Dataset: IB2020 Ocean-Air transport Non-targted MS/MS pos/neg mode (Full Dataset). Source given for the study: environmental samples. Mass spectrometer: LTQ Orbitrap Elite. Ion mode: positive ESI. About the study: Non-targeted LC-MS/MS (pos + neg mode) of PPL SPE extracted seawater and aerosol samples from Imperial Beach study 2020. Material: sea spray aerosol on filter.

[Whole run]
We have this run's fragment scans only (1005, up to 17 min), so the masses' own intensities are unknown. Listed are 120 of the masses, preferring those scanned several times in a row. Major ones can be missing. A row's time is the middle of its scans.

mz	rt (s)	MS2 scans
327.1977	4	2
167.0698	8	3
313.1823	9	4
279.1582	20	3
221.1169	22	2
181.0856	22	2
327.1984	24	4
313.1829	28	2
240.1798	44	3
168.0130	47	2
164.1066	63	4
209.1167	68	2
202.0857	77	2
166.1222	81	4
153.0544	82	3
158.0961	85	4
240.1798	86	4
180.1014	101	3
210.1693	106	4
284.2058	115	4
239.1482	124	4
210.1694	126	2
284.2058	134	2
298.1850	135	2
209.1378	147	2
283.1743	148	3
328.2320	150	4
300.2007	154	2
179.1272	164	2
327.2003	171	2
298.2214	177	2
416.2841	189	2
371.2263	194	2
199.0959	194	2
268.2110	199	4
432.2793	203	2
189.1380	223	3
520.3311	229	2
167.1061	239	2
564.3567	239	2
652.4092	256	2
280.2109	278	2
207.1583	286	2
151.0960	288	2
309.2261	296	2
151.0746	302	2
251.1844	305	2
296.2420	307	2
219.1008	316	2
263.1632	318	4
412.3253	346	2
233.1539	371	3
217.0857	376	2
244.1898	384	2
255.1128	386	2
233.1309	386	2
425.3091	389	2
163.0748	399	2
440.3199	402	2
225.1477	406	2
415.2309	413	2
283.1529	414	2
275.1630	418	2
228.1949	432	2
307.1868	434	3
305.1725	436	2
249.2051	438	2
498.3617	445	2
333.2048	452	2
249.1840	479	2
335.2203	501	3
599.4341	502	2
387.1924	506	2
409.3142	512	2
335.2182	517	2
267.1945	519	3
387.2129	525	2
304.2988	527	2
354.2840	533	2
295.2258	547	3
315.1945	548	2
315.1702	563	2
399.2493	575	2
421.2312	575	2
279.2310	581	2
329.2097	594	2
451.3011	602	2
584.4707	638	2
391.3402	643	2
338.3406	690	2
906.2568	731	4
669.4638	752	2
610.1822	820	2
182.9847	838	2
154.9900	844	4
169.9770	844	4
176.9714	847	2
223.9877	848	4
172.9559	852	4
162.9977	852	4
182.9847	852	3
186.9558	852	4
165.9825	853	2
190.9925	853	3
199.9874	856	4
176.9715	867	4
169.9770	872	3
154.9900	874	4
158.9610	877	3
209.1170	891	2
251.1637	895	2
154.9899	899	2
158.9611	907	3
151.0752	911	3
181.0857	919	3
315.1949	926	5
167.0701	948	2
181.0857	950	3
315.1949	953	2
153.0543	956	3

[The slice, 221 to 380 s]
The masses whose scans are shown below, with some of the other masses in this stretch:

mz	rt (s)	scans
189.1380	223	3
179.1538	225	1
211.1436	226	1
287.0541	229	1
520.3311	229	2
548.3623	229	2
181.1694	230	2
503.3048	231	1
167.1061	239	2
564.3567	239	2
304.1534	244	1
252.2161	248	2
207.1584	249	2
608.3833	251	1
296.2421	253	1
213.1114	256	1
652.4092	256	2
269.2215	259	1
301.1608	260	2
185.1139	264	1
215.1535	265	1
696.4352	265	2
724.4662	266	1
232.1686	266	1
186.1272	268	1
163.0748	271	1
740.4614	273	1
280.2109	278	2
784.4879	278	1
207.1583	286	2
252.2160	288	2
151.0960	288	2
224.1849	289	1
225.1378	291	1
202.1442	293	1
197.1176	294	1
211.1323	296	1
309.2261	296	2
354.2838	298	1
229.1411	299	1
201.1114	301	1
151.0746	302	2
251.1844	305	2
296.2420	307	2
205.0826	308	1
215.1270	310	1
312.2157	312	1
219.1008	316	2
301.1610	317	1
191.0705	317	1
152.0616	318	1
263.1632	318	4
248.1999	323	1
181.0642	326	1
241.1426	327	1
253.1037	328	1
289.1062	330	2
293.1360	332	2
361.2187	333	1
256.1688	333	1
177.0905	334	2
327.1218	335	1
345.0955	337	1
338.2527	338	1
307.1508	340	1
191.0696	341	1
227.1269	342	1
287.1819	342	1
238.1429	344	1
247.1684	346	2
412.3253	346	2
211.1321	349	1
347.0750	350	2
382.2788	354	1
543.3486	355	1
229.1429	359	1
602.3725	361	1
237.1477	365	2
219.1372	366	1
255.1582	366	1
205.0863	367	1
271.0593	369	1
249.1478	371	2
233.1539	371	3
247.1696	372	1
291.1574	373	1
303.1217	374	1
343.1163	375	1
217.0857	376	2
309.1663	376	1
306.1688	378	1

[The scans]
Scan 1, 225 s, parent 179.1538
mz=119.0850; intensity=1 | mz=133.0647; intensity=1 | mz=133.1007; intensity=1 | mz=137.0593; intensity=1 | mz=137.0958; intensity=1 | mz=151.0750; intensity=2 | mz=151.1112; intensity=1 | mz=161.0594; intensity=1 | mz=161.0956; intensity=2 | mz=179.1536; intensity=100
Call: Small ions: 133.1007 C10H13+, 119.0850 C9H11+.

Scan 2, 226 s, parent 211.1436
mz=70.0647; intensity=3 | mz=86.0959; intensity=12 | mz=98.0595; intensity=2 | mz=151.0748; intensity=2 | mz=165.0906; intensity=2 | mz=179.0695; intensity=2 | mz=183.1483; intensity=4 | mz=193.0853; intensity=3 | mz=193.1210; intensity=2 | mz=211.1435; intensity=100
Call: Likely formula C11H18N2O2 ([M+H]+, ion C11H19N2O2+). Class: Carboxylic acids and derivatives.
Assigned peaks:
211.1435 = C11H19N2O2+ precursor
183.1483 = C10H19N2O+ (CO lost)
165.0906 = C10H13O2+ (CH6N2 lost)
151.0748 = C9H11O2+ (C2H8N2 lost)
98.0595 = C5H8NO+
86.0959 = C5H12N+
70.0647 = C4H8N+
Ranked candidates for C11H18N2O2 [M+H]+:
Cyclo(proline-leucine), CC(C)CC1NC(=O)C2CCCN2C1=O: 16%
none of these: 84%

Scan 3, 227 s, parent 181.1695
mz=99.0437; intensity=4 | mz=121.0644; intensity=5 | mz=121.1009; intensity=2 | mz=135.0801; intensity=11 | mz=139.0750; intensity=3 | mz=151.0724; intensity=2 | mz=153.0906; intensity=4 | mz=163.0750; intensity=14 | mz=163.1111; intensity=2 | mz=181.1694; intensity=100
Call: Small ions: 121.1009 C9H13+.

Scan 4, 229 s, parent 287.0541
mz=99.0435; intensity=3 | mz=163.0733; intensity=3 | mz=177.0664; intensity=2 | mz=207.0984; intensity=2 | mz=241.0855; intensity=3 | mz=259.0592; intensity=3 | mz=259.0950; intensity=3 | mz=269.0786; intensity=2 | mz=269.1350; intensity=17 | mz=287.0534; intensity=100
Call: Tentative composition C15H11O6+.

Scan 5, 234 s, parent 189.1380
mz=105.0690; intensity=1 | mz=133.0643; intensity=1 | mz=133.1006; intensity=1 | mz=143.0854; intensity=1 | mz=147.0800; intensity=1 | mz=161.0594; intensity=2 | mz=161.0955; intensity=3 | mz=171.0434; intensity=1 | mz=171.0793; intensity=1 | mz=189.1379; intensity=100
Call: Small ions: 133.1006 C10H13+, 105.0690 C8H9+.

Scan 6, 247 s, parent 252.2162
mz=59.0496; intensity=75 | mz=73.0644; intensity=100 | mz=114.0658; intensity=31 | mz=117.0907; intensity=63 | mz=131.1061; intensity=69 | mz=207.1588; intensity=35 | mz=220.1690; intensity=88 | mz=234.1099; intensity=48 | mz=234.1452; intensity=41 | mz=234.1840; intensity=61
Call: Tentative composition C12H30NO4+. This scan alone may not settle the call.

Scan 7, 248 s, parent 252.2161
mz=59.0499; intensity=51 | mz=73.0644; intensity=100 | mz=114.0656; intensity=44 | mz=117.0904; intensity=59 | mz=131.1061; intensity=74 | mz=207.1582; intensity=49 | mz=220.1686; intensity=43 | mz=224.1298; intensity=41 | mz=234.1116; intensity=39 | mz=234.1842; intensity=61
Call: Tentative composition C12H30NO4+. This scan alone may not settle the call.

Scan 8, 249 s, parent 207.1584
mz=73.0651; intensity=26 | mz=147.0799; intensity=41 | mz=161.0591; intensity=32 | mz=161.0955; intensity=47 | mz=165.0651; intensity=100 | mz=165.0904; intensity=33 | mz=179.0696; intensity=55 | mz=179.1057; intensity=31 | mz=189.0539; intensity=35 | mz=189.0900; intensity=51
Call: Ion formula C10H23O4+; adduct and structure open. This scan alone may not settle the call.

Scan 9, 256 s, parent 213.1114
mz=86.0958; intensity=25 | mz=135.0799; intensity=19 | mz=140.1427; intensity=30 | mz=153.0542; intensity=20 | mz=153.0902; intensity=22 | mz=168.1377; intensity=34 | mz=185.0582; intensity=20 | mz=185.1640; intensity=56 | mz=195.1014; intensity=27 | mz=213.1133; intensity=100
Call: Precursor loses H2O to 195.1014, C2H4O2 to 153.0902. Small ions: 153.0902 C9H13O2+, 153.0542 C8H9O3+, 135.0799 C9H11O+.

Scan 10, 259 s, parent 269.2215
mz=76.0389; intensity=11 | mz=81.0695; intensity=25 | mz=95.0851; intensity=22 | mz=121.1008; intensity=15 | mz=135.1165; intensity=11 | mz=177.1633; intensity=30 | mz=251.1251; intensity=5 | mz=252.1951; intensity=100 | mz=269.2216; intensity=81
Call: Likely formula C15H28N2O2 ([M+H]+, ion C15H29N2O2+).
Assigned peaks:
269.2216 = C15H29N2O2+ precursor
252.1951 = C15H26NO2+ (NH3 lost)
177.1633 = C13H21+ (C2H8N2O2 lost)
135.1165 = C10H15+
121.1008 = C9H13+
95.0851 = C7H11+
81.0695 = C6H9+
76.0389 = C2H6NO2+

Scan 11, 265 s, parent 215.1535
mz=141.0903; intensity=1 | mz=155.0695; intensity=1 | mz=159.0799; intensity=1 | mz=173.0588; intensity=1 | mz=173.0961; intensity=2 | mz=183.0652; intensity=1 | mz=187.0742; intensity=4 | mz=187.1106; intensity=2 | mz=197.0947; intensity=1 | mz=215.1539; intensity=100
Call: No annotation.

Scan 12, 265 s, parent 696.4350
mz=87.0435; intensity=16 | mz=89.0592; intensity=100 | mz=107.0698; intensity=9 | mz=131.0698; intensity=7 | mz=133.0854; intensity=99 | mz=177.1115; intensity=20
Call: [M+NH4]+ of C30H62O16, probably HO-PEG15-OH, OCCOCCOCCOCCOCCOCCOCCOCCOCCOCCOCCOCCOCCOCCOCCO.
Assigned peaks:
177.1115 = C8H17O4+ from *CCOCCOCCOCCO
133.0854 = C6H13O3+ from *CCOCCOCCO
131.0698 = C6H11O3+
107.0698 = C4H11O3+ from *OCCOCCO
89.0592 = C4H9O2+ from *CCOCCO
87.0435 = C4H7O2+
Ranked candidates for C30H62O16 [M+NH4]+:
HO-PEG15-OH, OCCOCCOCCOCCOCCOCCOCCOCCOCCOCCOCCOCCOCCOCCOCCO: 89%
none of these: 11%

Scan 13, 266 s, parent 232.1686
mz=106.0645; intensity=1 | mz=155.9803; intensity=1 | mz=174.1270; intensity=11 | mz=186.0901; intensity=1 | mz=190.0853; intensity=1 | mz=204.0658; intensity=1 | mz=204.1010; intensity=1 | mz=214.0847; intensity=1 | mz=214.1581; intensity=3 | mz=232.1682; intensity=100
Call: Tentative composition C15H22NO+.
Assigned peaks:
232.1682 = C15H22NO+ precursor
214.1581 = C15H20N+ (H2O lost)
174.1270 = C12H16N+ (C3H6O lost)
106.0645 = C7H8N+

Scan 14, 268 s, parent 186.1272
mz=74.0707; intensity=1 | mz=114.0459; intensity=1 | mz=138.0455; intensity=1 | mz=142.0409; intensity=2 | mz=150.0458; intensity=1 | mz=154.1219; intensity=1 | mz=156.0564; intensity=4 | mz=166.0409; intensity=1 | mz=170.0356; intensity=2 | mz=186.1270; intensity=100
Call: Unknown.

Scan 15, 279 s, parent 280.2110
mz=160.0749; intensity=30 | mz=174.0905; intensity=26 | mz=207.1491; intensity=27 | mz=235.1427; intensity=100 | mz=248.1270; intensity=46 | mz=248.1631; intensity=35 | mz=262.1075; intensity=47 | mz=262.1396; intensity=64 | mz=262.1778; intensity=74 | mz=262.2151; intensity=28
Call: Tentative composition C13H30NO5+. This spectrum alone may not be enough to confirm it.

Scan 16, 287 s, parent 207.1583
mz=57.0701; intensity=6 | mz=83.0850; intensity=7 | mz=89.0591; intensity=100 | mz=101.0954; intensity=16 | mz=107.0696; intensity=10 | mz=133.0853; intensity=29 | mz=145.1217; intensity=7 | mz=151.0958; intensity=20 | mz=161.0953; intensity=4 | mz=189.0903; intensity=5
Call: Tentatively Triethylene glycol monobutyl ether, CCCCOCCOCCOCCO (C10H22O4, [M+H]+). Class: Organooxygen compounds.
Assigned peaks:
151.0958 = C6H15O4+ (C4H8 lost)
145.1217 = C8H17O2+ (C2H6O2 lost)
133.0853 = C6H13O3+ (C4H10O lost)
107.0696 = C4H11O3+
101.0954 = C6H13O+
89.0591 = C4H9O2+
83.0850 = C6H11+
57.0701 = C4H9+
Ranked candidates for C10H22O4 [M+H]+:
Triethylene glycol monobutyl ether, CCCCOCCOCCOCCO: 64%
none of these: 36%

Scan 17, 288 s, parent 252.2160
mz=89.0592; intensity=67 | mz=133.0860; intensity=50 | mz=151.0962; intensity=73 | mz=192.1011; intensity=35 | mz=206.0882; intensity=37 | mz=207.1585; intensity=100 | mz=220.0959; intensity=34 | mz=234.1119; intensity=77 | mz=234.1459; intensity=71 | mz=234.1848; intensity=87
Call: Likely formula C12H26O4 ([M+NH4]+, ion C12H30NO4+).

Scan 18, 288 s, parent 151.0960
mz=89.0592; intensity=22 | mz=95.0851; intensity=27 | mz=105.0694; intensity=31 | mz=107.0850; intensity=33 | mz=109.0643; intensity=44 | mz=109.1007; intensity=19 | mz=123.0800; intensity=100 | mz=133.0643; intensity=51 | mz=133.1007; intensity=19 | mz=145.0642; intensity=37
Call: Ion formula C6H15O4+; adduct and structure open. Possibly formed in the source.

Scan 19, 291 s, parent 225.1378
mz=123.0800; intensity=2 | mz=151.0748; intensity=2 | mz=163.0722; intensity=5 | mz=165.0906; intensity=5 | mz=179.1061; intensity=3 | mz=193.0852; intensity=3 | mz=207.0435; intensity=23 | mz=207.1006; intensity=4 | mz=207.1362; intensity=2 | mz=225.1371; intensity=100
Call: Not annotated.

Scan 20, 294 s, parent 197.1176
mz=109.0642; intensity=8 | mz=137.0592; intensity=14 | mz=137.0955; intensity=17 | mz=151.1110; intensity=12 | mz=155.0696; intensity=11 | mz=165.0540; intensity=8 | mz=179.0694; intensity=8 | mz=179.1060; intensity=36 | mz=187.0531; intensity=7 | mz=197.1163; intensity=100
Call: Precursor loses H2O to 179.1060, C3H6 to 155.0696, CH2O2 to 151.1110, C2H4O2 to 137.0955. Small ions: 155.0696 C8H11O3+, 151.1110 C10H15O+, 137.0955 C9H13O+, 137.0592 C8H9O2+, 109.0642 C7H9O+.

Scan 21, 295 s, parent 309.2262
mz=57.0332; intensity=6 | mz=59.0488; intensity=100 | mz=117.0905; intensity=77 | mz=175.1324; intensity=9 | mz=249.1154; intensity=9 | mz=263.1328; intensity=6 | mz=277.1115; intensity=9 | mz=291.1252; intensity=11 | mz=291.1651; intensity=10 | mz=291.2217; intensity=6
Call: [M+H]+ of C15H32O6; probably PPG (5), CC(O)COC(C)COC(C)COC(C)COC(C)CO or a near isomer. Class: Organooxygen compounds. This scan alone may not settle the call.
Assigned peaks:
175.1324 = C9H19O3+
117.0905 = C6H13O2+
59.0488 = C3H7O+
57.0332 = C3H5O+
Ranked candidates for C15H32O6 [M+H]+:
PPG (5), CC(O)COC(C)COC(C)COC(C)COC(C)CO: 39%
none of these: 61%

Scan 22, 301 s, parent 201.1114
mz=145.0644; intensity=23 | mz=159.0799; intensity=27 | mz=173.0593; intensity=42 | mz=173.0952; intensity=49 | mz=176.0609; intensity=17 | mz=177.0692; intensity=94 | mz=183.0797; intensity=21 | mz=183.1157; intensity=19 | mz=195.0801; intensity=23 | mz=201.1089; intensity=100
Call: Ion formula C10H17O4+; adduct and structure open. This ion alone may not settle the call.

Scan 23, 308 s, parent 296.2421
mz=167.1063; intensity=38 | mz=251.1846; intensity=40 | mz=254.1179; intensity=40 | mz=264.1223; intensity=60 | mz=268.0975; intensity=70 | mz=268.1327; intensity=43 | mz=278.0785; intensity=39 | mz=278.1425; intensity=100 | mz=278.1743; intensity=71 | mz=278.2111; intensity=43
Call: Ion formula C14H34NO5+; adduct and structure open. This scan alone may not settle the call.

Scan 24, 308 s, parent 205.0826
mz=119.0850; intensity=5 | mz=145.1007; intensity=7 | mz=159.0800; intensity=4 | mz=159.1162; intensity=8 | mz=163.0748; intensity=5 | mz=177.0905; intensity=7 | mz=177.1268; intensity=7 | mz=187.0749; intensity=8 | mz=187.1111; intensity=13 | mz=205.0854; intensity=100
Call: Small ions: 119.0850 C9H11+.

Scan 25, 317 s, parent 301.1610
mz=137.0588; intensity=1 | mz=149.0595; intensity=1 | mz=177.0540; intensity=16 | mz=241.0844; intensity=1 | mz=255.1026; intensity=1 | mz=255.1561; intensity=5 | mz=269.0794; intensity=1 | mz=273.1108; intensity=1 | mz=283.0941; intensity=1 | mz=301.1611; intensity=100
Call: Ion formula C13H26NaO6+; adduct and structure open. This ion alone may not settle the call.

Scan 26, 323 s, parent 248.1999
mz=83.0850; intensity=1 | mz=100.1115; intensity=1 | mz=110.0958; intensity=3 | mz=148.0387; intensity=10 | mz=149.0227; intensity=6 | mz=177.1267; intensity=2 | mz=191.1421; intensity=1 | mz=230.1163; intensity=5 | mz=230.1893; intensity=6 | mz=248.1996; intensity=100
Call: Likely formula C16H25NO ([M+H]+, ion C16H26NO+).

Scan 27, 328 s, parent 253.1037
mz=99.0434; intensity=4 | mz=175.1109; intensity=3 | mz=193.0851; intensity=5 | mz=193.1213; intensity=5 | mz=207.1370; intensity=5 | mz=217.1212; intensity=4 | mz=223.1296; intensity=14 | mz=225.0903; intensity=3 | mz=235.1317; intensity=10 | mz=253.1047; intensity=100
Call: Tentative composition C11H18NaO5+. This scan alone may not settle the call.

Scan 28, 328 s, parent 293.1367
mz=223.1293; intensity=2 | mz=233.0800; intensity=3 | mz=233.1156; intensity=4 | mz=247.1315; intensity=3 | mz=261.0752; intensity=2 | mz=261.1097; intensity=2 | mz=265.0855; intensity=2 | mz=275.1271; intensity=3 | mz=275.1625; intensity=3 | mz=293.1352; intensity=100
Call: Tentative composition C16H21O5+. This scan alone may not settle the call.
Assigned peaks:
293.1352 = C16H21O5+ precursor
275.1271 = C16H19O4+ (H2O lost)
247.1315 = C15H19O3+ (CH2O2 lost)
233.1156 = C14H17O3+ (C2H4O2 lost)
233.0800 = C13H13O4+ (C3H8O lost)

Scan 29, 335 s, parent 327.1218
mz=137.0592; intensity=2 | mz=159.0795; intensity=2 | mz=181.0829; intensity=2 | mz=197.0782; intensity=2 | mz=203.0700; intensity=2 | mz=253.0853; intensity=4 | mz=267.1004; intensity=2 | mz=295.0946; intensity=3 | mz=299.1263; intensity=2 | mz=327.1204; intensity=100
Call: Tentative composition C19H19O5+.
Assigned peaks:
327.1204 = C19H19O5+ precursor
299.1263 = C18H19O4+ (CO lost)
295.0946 = C18H15O4+ (CH4O lost)
267.1004 = C17H15O3+ (C2H4O2 lost)
253.0853 = C16H13O3+ (C3H6O2 lost)
203.0700 = C12H11O3+
159.0795 = C11H11O+
137.0592 = C8H9O2+

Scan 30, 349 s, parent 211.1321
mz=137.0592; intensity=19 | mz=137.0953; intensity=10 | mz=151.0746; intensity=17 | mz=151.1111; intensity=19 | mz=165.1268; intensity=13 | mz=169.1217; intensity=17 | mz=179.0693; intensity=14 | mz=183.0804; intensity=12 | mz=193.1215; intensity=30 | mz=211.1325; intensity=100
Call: Ion formula C12H19O3+; adduct and structure open.
Assigned peaks:
211.1325 = C12H19O3+ precursor
193.1215 = C12H17O2+ (H2O lost)
169.1217 = C10H17O2+ (C2H2O lost)
165.1268 = C11H17O+ (CH2O2 lost)
151.1111 = C10H15O+ (C2H4O2 lost)
151.0746 = C9H11O2+ (C3H8O lost)
137.0953 = C9H13O+ (C3H6O2 lost)
137.0592 = C8H9O2+ (C4H10O lost)

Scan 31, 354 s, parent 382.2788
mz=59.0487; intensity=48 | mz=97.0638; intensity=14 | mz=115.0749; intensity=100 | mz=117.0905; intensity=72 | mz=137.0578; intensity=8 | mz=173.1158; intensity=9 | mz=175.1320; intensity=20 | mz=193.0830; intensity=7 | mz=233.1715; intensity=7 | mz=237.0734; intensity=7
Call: Likely formula C18H36O7 ([M+NH4]+, ion C18H40NO7+). Class: Organooxygen compounds.
Assigned peaks:
175.1320 = C9H19O3+
173.1158 = C9H17O3+
117.0905 = C6H13O2+
115.0749 = C6H11O2+
97.0638 = C6H9O+
59.0487 = C3H7O+

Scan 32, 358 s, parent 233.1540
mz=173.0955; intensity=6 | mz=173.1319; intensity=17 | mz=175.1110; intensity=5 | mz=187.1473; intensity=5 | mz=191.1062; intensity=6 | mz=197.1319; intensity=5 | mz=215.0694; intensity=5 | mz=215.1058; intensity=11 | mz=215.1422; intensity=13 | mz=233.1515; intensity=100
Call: Precursor loses H2O to 215.1422, 2 H2O to 197.1319, C3H6 to 191.1062, C2H4O2 to 173.1319. Small ions: 173.1319 C13H17+.

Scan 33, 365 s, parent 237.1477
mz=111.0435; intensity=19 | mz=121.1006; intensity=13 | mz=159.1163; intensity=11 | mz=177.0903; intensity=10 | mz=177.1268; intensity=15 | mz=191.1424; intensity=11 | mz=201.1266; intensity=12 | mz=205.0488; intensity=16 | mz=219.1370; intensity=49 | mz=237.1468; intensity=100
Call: Likely formula C14H20O3 ([M+H]+, ion C14H21O3+).
Assigned peaks:
237.1468 = C14H21O3+ precursor
219.1370 = C14H19O2+ (H2O lost)
201.1266 = C14H17O+ (2 H2O lost)
191.1424 = C13H19O+ (CH2O2 lost)
177.1268 = C12H17O+ (C2H4O2 lost)
177.0903 = C11H13O2+ (C3H8O lost)
159.1163 = C12H15+ (C2H6O3 lost)
121.1006 = C9H13+
111.0435 = C6H7O2+

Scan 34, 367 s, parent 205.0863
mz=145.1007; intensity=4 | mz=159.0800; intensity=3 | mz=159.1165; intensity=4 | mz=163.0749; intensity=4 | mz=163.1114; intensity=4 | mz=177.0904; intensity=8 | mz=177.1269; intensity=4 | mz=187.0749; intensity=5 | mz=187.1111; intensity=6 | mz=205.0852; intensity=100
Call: Precursor loses H2O to 187.0749, CO to 177.0904, C2H2O to 163.0749, CH2O2 to 159.0800. Small ions: 145.1007 C11H13+.

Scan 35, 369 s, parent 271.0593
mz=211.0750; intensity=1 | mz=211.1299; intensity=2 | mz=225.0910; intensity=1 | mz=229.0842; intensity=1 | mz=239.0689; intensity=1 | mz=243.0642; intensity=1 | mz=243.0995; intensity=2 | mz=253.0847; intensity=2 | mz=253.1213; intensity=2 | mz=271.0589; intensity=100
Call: Tentative composition C15H11O5+. This spectrum alone may not be enough to confirm it.

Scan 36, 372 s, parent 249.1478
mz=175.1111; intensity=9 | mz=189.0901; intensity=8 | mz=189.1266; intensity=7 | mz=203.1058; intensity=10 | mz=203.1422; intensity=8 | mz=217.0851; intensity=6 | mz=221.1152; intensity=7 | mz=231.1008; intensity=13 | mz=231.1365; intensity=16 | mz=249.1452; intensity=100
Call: Precursor loses H2O to 231.1365, C2H4 to 221.1152, CH2O2 to 203.1422, C2H6O to 203.1058.

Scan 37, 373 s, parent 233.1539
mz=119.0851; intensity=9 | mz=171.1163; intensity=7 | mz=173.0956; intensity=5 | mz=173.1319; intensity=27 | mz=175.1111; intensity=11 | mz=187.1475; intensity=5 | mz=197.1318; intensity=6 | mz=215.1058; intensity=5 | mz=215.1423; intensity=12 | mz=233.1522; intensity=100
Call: Precursor loses H2O to 215.1423, 2 H2O to 197.1318, CH2O2 to 187.1475, C2H4O2 to 173.1319. Small ions: 173.1319 C13H17+, 171.1163 C13H15+, 119.0851 C9H11+.

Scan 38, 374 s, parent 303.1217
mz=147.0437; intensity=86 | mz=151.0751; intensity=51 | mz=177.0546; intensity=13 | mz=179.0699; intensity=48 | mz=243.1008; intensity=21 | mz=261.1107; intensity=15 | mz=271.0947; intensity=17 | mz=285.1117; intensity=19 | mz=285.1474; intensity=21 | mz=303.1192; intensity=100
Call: Precursor loses H2O to 285.1117, CH4O to 271.0947, C2H2O to 261.1107, C2H4O2 to 243.1008. Ranked ion formulas (unconfirmed): C17H19O5+, score 0.96. Top candidate: [M+H]+ of C17H18O5. Assuming C17H19O5+: assigned product ions: 285.1117 C17H17O4+, 271.0947 C16H15O4+, 261.1107 C15H17O4+, 243.1008 C15H15O3+, 179.0699 C10H11O3+, 177.0546 C10H9O3+, 151.0751 C9H11O2+, 147.0437 C9H7O2+.

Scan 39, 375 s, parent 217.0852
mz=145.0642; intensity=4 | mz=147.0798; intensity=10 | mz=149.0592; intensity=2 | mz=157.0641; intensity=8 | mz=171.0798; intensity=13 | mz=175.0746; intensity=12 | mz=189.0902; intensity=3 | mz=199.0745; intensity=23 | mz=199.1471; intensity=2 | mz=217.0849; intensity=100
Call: Ion formula C13H13O3+; adduct and structure open.
Assigned peaks:
217.0849 = C13H13O3+ precursor
199.0745 = C13H11O2+ (H2O lost)
189.0902 = C12H13O2+ (CO lost)
175.0746 = C11H11O2+ (C2H2O lost)
171.0798 = C12H11O+ (CH2O2 lost)
157.0641 = C11H9O+ (C2H4O2 lost)
149.0592 = C9H9O2+ (C4H4O lost)
147.0798 = C10H11O+ (C3H2O2 lost)
145.0642 = C10H9O+ (C3H4O2 lost)

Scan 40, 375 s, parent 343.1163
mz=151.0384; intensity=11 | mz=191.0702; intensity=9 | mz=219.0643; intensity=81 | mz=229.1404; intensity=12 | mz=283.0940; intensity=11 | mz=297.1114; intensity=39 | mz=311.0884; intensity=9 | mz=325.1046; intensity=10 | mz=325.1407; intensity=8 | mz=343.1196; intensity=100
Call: Likely formula C19H18O6 ([M+H]+, ion C19H19O6+).
Assigned peaks:
343.1196 = C19H19O6+ precursor
325.1046 = C19H17O5+ (H2O lost)
297.1114 = C18H17O4+ (CH2O2 lost)
219.0643 = C12H11O4+
191.0702 = C11H11O3+
151.0384 = C8H7O3+

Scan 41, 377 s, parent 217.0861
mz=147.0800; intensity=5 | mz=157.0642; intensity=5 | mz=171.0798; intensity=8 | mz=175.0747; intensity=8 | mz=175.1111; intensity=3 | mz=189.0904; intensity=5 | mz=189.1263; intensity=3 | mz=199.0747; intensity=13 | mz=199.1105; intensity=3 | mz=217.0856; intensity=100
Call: Likely formula C13H12O3 ([M+H]+, ion C13H13O3+).
Assigned peaks:
217.0856 = C13H13O3+ precursor
199.0747 = C13H11O2+ (H2O lost)
189.0904 = C12H13O2+ (CO lost)
175.0747 = C11H11O2+ (C2H2O lost)
171.0798 = C12H11O+ (CH2O2 lost)
157.0642 = C11H9O+ (C2H4O2 lost)
147.0800 = C10H11O+ (C3H2O2 lost)

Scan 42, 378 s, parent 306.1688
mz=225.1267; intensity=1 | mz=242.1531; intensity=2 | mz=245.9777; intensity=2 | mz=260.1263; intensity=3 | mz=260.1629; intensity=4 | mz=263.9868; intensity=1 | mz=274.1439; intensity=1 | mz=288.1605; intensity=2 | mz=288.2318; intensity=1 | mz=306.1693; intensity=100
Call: Ion formula C17H24NO4+; adduct and structure open.
Assigned peaks:
306.1693 = C17H24NO4+ precursor
260.1629 = C16H22NO2+ (CH2O2 lost)
260.1263 = C15H18NO3+ (C2H6O lost)
242.1531 = C16H20NO+ (CH2O2 + H2O lost)
225.1267 = C16H17O+

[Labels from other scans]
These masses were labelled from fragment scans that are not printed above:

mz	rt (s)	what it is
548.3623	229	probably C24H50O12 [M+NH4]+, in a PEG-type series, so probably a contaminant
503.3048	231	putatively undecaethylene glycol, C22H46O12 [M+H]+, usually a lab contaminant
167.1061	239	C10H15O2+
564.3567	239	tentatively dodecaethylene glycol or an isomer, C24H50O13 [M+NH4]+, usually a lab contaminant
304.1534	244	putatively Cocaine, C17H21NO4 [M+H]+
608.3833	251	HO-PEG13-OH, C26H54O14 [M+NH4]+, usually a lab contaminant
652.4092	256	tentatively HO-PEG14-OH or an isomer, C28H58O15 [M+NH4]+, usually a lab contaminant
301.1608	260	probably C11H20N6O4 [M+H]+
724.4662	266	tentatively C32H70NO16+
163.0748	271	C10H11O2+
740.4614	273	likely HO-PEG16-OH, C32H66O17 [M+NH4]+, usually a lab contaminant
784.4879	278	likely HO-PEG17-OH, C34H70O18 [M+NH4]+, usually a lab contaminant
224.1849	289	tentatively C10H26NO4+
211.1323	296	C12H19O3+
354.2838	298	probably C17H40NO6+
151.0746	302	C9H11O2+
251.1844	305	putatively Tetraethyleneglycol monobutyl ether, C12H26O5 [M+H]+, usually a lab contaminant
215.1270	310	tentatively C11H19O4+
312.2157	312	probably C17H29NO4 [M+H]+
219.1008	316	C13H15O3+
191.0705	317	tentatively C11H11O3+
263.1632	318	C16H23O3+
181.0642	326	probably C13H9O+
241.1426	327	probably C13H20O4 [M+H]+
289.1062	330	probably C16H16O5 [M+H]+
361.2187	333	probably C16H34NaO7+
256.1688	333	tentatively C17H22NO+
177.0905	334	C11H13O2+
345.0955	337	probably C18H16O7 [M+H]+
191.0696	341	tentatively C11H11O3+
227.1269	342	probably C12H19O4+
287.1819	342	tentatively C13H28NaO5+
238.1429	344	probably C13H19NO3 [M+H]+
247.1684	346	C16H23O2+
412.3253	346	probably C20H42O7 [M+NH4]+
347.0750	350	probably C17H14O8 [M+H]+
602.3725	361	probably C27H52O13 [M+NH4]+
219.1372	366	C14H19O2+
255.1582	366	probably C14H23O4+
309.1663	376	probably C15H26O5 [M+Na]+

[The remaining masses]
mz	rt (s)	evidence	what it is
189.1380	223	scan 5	unlabelled
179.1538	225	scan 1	unlabelled
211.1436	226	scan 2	probably C11H18N2O2 [M+H]+
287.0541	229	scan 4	tentatively C15H11O6+
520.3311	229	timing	probably [M+NH4]+ of the molecule that gives 503.3048 (putatively undecaethylene glycol), usually a lab contaminant
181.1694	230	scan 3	unlabelled
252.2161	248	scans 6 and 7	tentatively C12H30NO4+
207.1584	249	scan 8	probably C10H23O4+
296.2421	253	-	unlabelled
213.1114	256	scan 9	unlabelled
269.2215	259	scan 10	probably C15H28N2O2 [M+H]+
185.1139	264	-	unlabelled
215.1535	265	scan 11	unlabelled
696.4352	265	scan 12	likely HO-PEG15-OH, C30H62O16 [M+NH4]+, usually a lab contaminant
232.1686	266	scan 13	tentatively C15H22NO+
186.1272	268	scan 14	unlabelled
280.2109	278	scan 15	tentatively C13H30NO5+
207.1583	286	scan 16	tentatively Triethylene glycol monobutyl ether, C10H22O4 [M+H]+, usually a lab contaminant
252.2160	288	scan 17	probably C12H26O4 [M+NH4]+
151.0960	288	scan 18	probably C6H15O4+
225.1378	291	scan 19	unlabelled
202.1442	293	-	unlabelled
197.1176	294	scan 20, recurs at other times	unlabelled (perhaps background, or a peak's tail)
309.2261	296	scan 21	likely PPG (5) or an isomer, C15H32O6 [M+H]+, usually a lab contaminant
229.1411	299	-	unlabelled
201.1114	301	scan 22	probably C10H17O4+
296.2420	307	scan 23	probably C14H34NO5+
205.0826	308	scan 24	unlabelled
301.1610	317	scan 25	probably C13H26NaO6+
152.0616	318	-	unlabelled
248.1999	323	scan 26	probably C16H25NO [M+H]+
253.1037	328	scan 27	tentatively C11H18NaO5+
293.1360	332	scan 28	tentatively C16H21O5+
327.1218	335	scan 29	tentatively C19H19O5+
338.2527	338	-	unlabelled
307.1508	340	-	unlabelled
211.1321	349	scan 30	C12H19O3+
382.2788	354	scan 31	probably C18H36O7 [M+NH4]+
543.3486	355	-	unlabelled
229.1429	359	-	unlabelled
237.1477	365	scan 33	probably C14H20O3 [M+H]+
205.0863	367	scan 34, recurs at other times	unlabelled (perhaps background, or a peak's tail)
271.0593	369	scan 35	tentatively C15H11O5+
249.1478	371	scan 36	unlabelled
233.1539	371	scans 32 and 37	unlabelled
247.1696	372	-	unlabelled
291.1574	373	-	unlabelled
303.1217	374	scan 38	unlabelled
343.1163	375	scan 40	probably C19H18O6 [M+H]+
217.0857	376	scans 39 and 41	probably C13H12O3 [M+H]+
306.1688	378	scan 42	C17H24NO4+

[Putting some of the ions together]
- At 231 s, 2 masses probably come from one molecule, putatively undecaethylene glycol (C22H46O12), usually a lab contaminant: 503.3048 [M+H]+ and 520.3311 [M+NH4]+.